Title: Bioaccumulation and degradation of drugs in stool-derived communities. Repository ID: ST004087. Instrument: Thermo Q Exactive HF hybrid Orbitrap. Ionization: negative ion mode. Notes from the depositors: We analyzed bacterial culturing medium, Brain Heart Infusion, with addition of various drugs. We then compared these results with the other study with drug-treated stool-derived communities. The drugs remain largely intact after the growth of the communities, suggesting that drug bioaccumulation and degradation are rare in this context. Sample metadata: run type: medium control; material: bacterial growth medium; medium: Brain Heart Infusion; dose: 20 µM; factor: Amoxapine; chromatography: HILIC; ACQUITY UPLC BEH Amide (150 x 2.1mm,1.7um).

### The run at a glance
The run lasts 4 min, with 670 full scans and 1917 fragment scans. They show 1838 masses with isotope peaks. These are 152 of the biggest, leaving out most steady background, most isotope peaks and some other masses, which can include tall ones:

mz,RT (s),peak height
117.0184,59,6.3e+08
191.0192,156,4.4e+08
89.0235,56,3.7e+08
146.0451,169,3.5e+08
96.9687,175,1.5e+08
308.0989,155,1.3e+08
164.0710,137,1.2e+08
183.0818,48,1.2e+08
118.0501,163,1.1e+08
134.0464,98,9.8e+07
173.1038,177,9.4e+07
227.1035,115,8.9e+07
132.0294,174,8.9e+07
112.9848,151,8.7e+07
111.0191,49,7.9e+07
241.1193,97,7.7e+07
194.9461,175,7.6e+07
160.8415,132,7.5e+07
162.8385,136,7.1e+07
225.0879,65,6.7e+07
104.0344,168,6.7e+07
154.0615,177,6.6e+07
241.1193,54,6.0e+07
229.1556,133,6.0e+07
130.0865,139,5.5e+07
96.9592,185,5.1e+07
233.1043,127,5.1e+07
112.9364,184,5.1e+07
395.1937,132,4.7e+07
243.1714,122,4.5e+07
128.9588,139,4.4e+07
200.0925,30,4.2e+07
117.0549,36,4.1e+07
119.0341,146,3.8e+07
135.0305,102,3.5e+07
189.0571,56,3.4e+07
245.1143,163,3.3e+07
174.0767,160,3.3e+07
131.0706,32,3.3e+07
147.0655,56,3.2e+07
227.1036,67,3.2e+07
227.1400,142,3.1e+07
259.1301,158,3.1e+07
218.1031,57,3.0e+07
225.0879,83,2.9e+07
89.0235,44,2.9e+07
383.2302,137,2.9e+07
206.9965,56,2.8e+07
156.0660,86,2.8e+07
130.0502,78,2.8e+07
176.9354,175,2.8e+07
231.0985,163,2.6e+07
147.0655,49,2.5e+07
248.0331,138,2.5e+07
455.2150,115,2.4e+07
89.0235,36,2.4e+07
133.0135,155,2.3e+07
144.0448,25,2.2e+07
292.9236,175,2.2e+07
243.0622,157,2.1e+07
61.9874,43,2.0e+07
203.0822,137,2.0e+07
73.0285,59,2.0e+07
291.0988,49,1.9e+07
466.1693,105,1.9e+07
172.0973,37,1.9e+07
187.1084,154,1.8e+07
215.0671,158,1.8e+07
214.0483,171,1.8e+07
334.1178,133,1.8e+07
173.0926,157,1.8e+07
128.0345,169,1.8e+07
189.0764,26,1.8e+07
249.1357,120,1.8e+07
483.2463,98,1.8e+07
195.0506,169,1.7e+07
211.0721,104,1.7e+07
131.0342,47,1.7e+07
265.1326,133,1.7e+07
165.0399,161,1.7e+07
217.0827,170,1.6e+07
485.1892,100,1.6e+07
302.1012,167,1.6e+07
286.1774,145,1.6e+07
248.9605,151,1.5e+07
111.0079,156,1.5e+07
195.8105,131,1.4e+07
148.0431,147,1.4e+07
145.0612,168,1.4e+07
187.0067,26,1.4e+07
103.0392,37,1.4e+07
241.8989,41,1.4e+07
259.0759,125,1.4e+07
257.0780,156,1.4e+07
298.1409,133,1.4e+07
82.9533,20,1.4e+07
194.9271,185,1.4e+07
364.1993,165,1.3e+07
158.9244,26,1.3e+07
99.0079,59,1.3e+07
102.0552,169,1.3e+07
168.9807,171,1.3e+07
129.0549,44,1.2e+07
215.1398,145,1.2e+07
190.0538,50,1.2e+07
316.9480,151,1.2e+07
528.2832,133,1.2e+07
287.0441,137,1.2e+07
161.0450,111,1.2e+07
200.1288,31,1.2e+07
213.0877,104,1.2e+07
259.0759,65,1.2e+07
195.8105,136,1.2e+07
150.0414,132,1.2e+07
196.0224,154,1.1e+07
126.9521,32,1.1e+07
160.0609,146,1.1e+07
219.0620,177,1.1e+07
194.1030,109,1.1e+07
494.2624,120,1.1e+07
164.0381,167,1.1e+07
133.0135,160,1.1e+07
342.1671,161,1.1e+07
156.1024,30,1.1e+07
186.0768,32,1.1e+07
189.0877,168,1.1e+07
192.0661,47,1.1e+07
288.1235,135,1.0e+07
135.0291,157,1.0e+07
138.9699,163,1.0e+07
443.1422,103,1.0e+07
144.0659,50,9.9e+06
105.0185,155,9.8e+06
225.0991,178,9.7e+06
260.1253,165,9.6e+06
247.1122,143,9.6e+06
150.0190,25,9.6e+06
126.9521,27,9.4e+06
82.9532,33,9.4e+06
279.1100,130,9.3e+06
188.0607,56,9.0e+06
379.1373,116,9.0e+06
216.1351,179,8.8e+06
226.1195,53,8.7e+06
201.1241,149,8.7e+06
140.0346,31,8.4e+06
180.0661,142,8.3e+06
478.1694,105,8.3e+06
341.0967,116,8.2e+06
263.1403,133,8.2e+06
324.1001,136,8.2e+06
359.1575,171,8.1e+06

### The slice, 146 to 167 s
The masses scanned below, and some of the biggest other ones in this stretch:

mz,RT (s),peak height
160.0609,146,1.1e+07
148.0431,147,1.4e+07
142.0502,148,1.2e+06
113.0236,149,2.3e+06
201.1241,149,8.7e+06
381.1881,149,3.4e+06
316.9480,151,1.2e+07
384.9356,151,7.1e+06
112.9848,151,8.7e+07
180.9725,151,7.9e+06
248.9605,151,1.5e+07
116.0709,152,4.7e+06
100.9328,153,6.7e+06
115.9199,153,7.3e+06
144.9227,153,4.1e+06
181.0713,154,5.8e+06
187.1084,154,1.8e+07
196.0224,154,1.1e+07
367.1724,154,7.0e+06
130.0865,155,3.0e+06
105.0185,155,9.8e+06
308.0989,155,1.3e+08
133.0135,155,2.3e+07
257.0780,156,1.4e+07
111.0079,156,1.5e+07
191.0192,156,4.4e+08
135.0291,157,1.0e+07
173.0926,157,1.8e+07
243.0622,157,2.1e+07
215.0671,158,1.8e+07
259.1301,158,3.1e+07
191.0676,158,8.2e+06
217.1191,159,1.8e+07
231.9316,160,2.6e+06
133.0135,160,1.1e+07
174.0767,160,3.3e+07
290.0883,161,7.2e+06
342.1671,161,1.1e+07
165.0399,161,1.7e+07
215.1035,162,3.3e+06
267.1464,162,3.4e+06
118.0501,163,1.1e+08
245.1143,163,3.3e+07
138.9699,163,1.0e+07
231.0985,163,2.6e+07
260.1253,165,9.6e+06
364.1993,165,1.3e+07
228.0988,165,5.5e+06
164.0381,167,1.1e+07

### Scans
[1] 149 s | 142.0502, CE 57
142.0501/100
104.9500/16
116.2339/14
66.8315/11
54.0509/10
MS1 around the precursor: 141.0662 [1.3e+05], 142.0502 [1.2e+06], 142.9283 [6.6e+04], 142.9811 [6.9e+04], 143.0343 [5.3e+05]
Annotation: Ion formula probably C6H8NO3-. This ion alone may not settle the call.

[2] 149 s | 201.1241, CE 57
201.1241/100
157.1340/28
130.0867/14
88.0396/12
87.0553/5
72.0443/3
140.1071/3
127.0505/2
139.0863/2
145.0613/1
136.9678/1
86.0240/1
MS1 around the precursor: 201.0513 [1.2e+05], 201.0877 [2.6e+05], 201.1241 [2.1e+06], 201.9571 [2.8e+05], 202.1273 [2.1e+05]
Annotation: [M-H]- of C9H18N2O3; probably Ala-Leu, CC(C)CC(NC(=O)C(C)N)C(=O)O or a near isomer. Confidence 0.81.
Annotated peaks:
  m/z 72.0443 C3H6NO-
  m/z 86.0240 C3H4NO2-
  m/z 87.0553 C3H7N2O-
  m/z 88.0396 C3H6NO2-
  m/z 127.0505 C5H7N2O2- (C4H10O lost)
  m/z 130.0867 C6H12NO2- (C3H5NO lost)
  m/z 139.0863 C7H11N2O- (C2H6O2 lost)
  m/z 140.1071 C8H14NO- (CH3NO2 lost)
  m/z 145.0613 C5H9N2O3- (C4H8 lost)
  m/z 157.1340 C8H17N2O- (CO2 lost)
  m/z 201.1241 C9H17N2O3- precursor

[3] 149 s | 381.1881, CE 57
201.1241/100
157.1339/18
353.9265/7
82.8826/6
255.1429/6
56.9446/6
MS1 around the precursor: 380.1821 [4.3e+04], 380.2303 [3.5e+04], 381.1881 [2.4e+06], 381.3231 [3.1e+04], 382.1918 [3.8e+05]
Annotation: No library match. No formula scored well. Mass differences fit C6H12O6 to 201.1241.

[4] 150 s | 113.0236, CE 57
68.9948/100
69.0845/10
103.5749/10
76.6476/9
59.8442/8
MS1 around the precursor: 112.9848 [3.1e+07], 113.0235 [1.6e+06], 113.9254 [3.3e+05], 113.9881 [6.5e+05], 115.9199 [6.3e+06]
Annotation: The ion is C5H5O3-. A better scan would help confirm this. Much of the strong signal is not assigned to this ion. The spectrum may be mixed.

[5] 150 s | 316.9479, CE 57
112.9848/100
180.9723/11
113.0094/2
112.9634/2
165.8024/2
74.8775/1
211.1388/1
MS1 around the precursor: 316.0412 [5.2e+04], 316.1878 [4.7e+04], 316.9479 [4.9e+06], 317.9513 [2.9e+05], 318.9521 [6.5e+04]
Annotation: Probably not a sample metabolite as such: salt cluster ion, C5H5O10Na4-. Confidence 0.91.

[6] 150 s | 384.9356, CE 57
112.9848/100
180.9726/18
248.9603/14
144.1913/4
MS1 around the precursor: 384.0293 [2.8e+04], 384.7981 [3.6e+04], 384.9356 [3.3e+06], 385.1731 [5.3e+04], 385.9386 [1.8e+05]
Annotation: Probably not a sample metabolite as such: salt cluster ion, C6O6F9Na2-. Confidence 0.96.

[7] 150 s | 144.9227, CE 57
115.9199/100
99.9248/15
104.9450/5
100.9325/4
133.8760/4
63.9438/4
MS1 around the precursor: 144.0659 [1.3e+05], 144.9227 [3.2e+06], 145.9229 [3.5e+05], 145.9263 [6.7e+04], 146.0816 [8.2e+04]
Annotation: Probably not a sample metabolite as such: iron adduct ion, FeC2HO4-. A better scan would help confirm this. Confidence 0.91.

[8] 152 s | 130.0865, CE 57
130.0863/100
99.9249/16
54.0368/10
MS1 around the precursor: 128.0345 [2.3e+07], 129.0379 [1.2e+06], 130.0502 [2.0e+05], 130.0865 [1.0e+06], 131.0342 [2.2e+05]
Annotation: Ion formula probably C6H12NO2-. A better scan would help confirm this.

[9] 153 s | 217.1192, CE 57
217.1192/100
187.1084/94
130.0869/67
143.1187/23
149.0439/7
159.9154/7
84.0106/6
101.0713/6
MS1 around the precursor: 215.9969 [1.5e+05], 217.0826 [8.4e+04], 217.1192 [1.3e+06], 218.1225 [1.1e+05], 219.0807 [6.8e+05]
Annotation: [M-H]- of C9H18N2O4; probably Serylleucine, CC(C)CC(NC(=O)C(N)CO)C(=O)O or a near isomer. Confidence 0.71.
Annotated peaks:
  m/z 101.0713 C4H9N2O-
  m/z 130.0869 C6H12NO2- (C3H5NO2 lost)
  m/z 143.1187 C7H15N2O- (C2H2O3 lost)
  m/z 187.1084 C8H15N2O3- (CH2O lost)
  m/z 217.1192 C9H17N2O4- precursor
Possible structures for C9H18N2O4 [M-H]- (probability):
  Serylleucine, CC(C)CC(NC(=O)C(N)CO)C(=O)O 0.39
  Ser-Ile, CCC(C)C(NC(=O)C(N)CO)C(=O)O 0.12
  something else 0.49

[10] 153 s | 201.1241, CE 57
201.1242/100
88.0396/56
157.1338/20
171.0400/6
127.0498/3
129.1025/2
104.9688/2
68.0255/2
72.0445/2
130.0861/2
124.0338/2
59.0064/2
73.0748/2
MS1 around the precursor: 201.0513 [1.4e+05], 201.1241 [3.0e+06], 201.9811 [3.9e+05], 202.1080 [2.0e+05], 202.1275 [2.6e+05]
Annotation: Likely formula C9H18N2O3 ([M-H]-, ion C9H17N2O3-). Confidence 0.87.
Annotated peaks:
  m/z 88.0396 C3H6NO2-
  m/z 127.0498 C5H7N2O2- (C4H10O lost)
  m/z 129.1025 C6H13N2O- (C3H4O2 lost)
  m/z 157.1338 C8H17N2O- (CO2 lost)
  m/z 201.1242 C9H17N2O3- precursor
Possible structures for C9H18N2O3 [M-H]- (probability):
  Leu-ala, CC(C)CC(N)C(=O)NC(C)C(=O)O 0.11
  something else 0.89

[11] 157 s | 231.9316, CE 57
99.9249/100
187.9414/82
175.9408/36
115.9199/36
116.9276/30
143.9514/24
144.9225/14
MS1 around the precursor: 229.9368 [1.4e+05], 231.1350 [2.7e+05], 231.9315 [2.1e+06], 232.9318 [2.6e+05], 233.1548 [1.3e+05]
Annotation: Likely inorganic or metal-containing ion. Confidence 0.80.

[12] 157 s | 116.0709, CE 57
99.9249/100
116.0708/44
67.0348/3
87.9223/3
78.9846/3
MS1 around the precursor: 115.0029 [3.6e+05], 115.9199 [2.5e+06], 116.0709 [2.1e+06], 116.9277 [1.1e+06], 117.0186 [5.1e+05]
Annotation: Ion formula probably C5H10NO2-. The spectrum may be mixed.

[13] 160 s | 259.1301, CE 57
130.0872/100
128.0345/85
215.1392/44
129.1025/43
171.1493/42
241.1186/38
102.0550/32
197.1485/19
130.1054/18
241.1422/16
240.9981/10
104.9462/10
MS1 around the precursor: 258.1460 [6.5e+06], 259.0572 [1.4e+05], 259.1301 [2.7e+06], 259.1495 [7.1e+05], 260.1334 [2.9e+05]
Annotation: Tentatively Leu-Glu, CC(C)CC(N)C(=O)NC(CCC(=O)O)C(=O)O or a related isomer (C11H20N2O5, [M-H]-). Confidence 0.68. Class: Carboxylic acids and derivatives.
Annotated peaks:
  m/z 102.0550 C4H8NO2-
  m/z 128.0345 C5H6NO3-
  m/z 129.1025 C6H13N2O-
  m/z 130.0872 C6H12NO2-
  m/z 171.1493 C9H19N2O- (C2O4 lost)
  m/z 215.1392 C10H19N2O3- (CO2 lost)
  m/z 241.1186 C11H17N2O4- (H2O lost)
Possible structures for C11H20N2O5 [M-H]- (probability):
  Leu-Glu, CC(C)CC(N)C(=O)NC(CCC(=O)O)C(=O)O 0.10
  Isoleucylglutamate, CCC(C)C(N)C(=O)NC(CCC(=O)O)C(=O)O 0.07
  something else 0.83

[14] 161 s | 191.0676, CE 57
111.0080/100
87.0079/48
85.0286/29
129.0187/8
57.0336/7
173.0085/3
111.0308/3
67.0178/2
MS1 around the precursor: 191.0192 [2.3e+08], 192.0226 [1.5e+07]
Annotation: Ion formula probably C6H11N2O5-. Confidence 0.80. The spectrum may be mixed.
Annotated peaks:
  m/z 57.0336 C3H5O-
  m/z 85.0286 C4H5O2-
  m/z 87.0079 C3H3O3-
  m/z 111.0080 C5H3O3-
  m/z 129.0187 C5H5O4- (CH6N2O lost)

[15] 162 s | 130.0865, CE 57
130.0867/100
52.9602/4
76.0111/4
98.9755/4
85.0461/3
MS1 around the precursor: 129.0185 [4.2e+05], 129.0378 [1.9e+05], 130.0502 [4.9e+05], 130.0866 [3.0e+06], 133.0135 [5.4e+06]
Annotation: Ion formula probably C6H12NO2-. May be an in-source fragment.

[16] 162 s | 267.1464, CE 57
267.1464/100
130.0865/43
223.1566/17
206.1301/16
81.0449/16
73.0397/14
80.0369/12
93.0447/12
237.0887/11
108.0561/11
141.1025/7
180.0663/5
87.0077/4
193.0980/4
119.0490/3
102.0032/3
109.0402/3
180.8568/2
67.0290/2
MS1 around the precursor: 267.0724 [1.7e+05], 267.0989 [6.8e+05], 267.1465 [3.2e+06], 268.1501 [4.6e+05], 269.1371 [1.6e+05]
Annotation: Tentatively Histidinyl-Leucine, CC(C)CC(NC(=O)C(N)Cc1c[nH]cn1)C(=O)O or a related isomer (C12H20N4O3, [M-H]-). Confidence 0.58.
Annotated peaks:
  m/z 67.0290 C3H3N2-
  m/z 73.0397 C2H5N2O-
  m/z 81.0449 C4H5N2-
  m/z 87.0077 C3H3O3-
  m/z 93.0447 C5H5N2-
  m/z 108.0561 C5H6N3-
  m/z 109.0402 C5H5N2O-
  m/z 119.0490 C8H7O-
  m/z 130.0865 C6H12NO2-
  m/z 141.1025 C7H13N2O-
  m/z 180.0663 C9H10NO3- (C3H9N3 lost)
  m/z 193.0980 C10H13N2O2- (C2H6N2O lost)
  m/z 206.1301 C11H16N3O- (CH3NO2 lost)
  m/z 223.1566 C11H19N4O- (CO2 lost)
  m/z 267.1464 C12H19N4O3- precursor
Possible structures for C12H20N4O3 [M-H]- (probability):
  Histidinyl-Leucine, CC(C)CC(NC(=O)C(N)Cc1c[nH]cn1)C(=O)O 0.26
  Histidinyl-Isoleucine, CCC(C)C(NC(=O)C(N)Cc1c[nH]cn1)C(=O)O 0.16
  something else 0.58

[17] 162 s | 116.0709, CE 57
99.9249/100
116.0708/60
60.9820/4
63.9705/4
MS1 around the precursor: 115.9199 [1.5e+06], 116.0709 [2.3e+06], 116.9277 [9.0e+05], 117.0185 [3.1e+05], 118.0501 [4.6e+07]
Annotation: The ion is C5H10NO2-. A better scan would help confirm this.

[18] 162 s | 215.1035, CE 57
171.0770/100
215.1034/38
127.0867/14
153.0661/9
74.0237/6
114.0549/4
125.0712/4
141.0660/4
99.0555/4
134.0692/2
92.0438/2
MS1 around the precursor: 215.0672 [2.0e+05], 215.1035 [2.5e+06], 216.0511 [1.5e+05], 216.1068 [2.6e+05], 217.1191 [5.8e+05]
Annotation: [M-H]- of C9H16N2O4; probably prolylthreonine, CC(O)C(NC(=O)C1CCCN1)C(=O)O or a near isomer. Confidence 0.74.
Annotated peaks:
  m/z 74.0237 C2H4NO2-
  m/z 127.0867 C6H11N2O- (C3H4O3 lost)
  m/z 153.0661 C7H9N2O2- (C2H6O2 lost)
  m/z 171.0770 C7H11N2O3- (C2H4O lost)
  m/z 215.1034 C9H15N2O4- precursor

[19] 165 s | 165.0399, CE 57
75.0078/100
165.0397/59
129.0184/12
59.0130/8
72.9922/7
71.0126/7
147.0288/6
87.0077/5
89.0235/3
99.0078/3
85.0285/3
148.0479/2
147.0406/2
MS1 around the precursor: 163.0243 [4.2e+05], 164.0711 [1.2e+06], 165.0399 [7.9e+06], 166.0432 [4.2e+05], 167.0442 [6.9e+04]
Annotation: Likely Xylonic acid, O=C(O)C(O)C(O)C(O)CO (C5H10O6, [M-H]-). Confidence 0.78. Class: Organooxygen compounds.
Annotated peaks:
  m/z 59.0130 C2H3O2- acetate or sugar cross-ring ion
  m/z 71.0126 C3H3O2- (C2H6O4 lost)
  m/z 72.9922 C2HO3- (C3H8O3 lost)
  m/z 75.0078 C2H3O3- (C3H6O3 lost)
  m/z 87.0077 C3H3O3- (C2H6O3 lost)
  m/z 129.0184 C5H5O4- (2 H2O lost)
  m/z 147.0288 C5H7O5- (H2O lost)
  m/z 165.0397 C5H9O6- precursor
Possible structures for C5H10O6 [M-H]- (probability):
  Xylonic acid, O=C(O)C(O)C(O)C(O)CO 0.78
  something else 0.22

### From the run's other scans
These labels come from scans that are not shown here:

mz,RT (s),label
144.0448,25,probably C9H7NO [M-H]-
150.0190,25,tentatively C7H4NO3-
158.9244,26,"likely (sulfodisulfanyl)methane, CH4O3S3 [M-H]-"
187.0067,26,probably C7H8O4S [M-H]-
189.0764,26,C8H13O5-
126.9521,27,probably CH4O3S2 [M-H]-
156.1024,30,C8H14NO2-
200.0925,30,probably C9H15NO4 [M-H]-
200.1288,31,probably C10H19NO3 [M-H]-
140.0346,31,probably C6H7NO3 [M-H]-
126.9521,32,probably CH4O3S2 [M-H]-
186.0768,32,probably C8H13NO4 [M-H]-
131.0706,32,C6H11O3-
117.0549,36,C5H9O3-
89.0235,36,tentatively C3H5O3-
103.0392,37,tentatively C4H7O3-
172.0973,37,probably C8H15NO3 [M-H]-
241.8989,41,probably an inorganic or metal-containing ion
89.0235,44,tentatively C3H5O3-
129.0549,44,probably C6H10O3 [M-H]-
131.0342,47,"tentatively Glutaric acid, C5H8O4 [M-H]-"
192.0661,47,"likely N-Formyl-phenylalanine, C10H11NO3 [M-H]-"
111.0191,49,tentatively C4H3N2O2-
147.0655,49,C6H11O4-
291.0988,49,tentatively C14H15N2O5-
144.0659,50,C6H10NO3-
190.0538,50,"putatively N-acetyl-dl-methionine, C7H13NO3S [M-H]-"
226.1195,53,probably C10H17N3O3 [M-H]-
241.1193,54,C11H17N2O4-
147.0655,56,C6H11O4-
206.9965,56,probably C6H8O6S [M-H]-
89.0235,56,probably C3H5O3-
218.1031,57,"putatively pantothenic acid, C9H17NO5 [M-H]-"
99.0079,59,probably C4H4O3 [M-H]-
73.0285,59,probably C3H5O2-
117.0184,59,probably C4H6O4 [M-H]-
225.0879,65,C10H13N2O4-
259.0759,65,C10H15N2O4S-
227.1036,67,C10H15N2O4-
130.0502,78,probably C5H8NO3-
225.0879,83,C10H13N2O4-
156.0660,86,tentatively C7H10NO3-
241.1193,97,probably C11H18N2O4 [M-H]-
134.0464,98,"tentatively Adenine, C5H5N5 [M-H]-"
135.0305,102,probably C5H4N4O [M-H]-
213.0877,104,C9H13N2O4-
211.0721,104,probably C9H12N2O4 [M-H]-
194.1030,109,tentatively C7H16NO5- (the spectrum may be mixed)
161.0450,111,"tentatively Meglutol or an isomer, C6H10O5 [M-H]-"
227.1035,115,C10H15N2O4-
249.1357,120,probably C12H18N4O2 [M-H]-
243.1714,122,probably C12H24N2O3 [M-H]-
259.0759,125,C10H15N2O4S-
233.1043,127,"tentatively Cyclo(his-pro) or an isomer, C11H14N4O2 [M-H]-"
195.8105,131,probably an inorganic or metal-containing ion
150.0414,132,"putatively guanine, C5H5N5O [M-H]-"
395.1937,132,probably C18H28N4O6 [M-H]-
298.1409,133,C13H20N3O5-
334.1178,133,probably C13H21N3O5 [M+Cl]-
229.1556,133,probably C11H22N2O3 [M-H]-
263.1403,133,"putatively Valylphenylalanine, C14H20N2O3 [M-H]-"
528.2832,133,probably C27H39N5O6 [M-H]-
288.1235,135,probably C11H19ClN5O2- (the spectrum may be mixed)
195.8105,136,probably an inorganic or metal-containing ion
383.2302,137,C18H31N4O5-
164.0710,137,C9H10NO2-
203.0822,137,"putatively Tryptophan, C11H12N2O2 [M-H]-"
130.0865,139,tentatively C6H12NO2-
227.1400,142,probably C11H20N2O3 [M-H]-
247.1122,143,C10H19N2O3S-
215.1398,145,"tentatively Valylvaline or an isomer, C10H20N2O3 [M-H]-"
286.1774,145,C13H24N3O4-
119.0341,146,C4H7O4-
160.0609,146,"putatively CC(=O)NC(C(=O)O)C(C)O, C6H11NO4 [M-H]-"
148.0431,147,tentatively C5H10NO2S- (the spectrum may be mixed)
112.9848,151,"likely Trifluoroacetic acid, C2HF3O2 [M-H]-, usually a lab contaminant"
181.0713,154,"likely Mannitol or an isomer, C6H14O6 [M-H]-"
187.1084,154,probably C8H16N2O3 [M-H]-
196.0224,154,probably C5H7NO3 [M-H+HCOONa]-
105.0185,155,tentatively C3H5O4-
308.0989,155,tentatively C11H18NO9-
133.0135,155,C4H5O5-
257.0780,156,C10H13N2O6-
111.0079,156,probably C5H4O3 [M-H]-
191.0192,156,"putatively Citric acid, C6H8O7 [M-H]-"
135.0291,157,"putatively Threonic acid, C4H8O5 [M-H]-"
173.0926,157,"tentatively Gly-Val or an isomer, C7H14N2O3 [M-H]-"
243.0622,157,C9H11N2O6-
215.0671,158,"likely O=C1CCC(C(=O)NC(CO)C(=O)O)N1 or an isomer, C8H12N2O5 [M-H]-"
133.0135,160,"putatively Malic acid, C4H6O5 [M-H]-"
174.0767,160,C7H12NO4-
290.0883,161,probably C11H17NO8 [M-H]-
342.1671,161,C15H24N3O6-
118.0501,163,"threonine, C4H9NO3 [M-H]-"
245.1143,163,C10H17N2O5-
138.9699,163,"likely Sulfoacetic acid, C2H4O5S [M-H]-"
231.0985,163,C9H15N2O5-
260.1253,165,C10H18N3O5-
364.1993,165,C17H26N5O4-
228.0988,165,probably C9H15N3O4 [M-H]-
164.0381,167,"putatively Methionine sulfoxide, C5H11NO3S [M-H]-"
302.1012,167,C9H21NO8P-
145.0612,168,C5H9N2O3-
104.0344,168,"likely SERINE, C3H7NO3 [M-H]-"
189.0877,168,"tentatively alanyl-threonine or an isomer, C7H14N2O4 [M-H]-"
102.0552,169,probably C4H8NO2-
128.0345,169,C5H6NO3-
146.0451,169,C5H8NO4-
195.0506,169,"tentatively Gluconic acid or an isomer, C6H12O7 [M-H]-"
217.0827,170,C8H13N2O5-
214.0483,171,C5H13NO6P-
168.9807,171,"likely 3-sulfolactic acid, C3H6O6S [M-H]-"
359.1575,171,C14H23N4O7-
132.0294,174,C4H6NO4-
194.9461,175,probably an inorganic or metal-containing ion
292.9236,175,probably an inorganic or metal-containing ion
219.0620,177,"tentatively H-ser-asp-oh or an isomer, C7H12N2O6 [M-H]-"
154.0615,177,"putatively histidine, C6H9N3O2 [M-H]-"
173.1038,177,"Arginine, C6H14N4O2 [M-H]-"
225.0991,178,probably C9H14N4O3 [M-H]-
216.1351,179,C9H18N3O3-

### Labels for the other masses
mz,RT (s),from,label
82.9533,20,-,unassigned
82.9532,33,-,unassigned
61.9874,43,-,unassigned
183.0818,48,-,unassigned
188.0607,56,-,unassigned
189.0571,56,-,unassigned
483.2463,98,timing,probably [2M-H]- of the molecule that gives 241.1193 (C11H18N2O4)
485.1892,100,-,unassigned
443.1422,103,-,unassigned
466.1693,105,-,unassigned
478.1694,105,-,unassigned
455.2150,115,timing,probably [2M-H]- of the molecule that gives 227.1035 (C10H16N2O4)
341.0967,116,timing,probably [M+CF3COO]- of the molecule that gives 227.1035 (C10H16N2O4)
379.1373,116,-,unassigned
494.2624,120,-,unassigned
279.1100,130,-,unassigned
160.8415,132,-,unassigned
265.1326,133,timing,probably [M+Cl]- of the molecule that gives 229.1556 (C11H22N2O3)
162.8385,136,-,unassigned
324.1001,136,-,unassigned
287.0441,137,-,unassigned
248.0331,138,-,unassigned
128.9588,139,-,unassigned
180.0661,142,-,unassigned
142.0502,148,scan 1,tentatively C6H8NO3-
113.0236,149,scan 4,probably C5H5O3- (the spectrum may be mixed)
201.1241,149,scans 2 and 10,"likely Ala-Leu or an isomer, C9H18N2O3 [M-H]-"
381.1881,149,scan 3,unassigned
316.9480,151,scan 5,probably a salt cluster ion
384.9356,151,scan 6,probably a salt cluster ion
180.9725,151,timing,"probably [M-H+HCOONa]- of the molecule that gives 112.9848 (likely Trifluoroacetic acid), usually a lab contaminant"
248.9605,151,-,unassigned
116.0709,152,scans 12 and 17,tentatively C5H10NO2- (the spectrum may be mixed)
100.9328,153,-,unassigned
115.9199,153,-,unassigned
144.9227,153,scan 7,probably an iron adduct ion
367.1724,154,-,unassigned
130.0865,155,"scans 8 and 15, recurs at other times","tentatively C6H12NO2- (perhaps background, or a peak's tail)"
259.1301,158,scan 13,"tentatively Leu-Glu or an isomer, C11H20N2O5 [M-H]-"
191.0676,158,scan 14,tentatively C6H11N2O5- (the spectrum may be mixed)
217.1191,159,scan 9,"likely Serylleucine or an isomer, C9H18N2O4 [M-H]-"
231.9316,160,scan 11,probably an inorganic or metal-containing ion
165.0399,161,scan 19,"likely Xylonic acid, C5H10O6 [M-H]-"
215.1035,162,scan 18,"likely prolylthreonine or an isomer, C9H16N2O4 [M-H]-"
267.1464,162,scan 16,"tentatively Histidinyl-Leucine or an isomer, C12H20N4O3 [M-H]-"
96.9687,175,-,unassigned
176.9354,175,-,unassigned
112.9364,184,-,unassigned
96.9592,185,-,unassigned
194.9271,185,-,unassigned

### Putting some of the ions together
- At 97 s, 2 masses probably come from one molecule, C11H18N2O4: 241.1193 [M-H]- and 483.2463 [2M-H]-.
- At 115 s, 3 masses probably come from one molecule, C10H16N2O4: 227.1035 [M-H]-, 341.0967 [M+CF3COO]- and 455.2150 [2M-H]-.
- At 133 s, 2 masses probably come from one molecule, C11H22N2O3: 229.1556 [M-H]- and 265.1326 [M+Cl]-.
- At 151 s, 2 masses probably come from one molecule, likely Trifluoroacetic acid (C2HF3O2), usually a lab contaminant: 112.9848 [M-H]- and 180.9725 [M-H+HCOONa]-.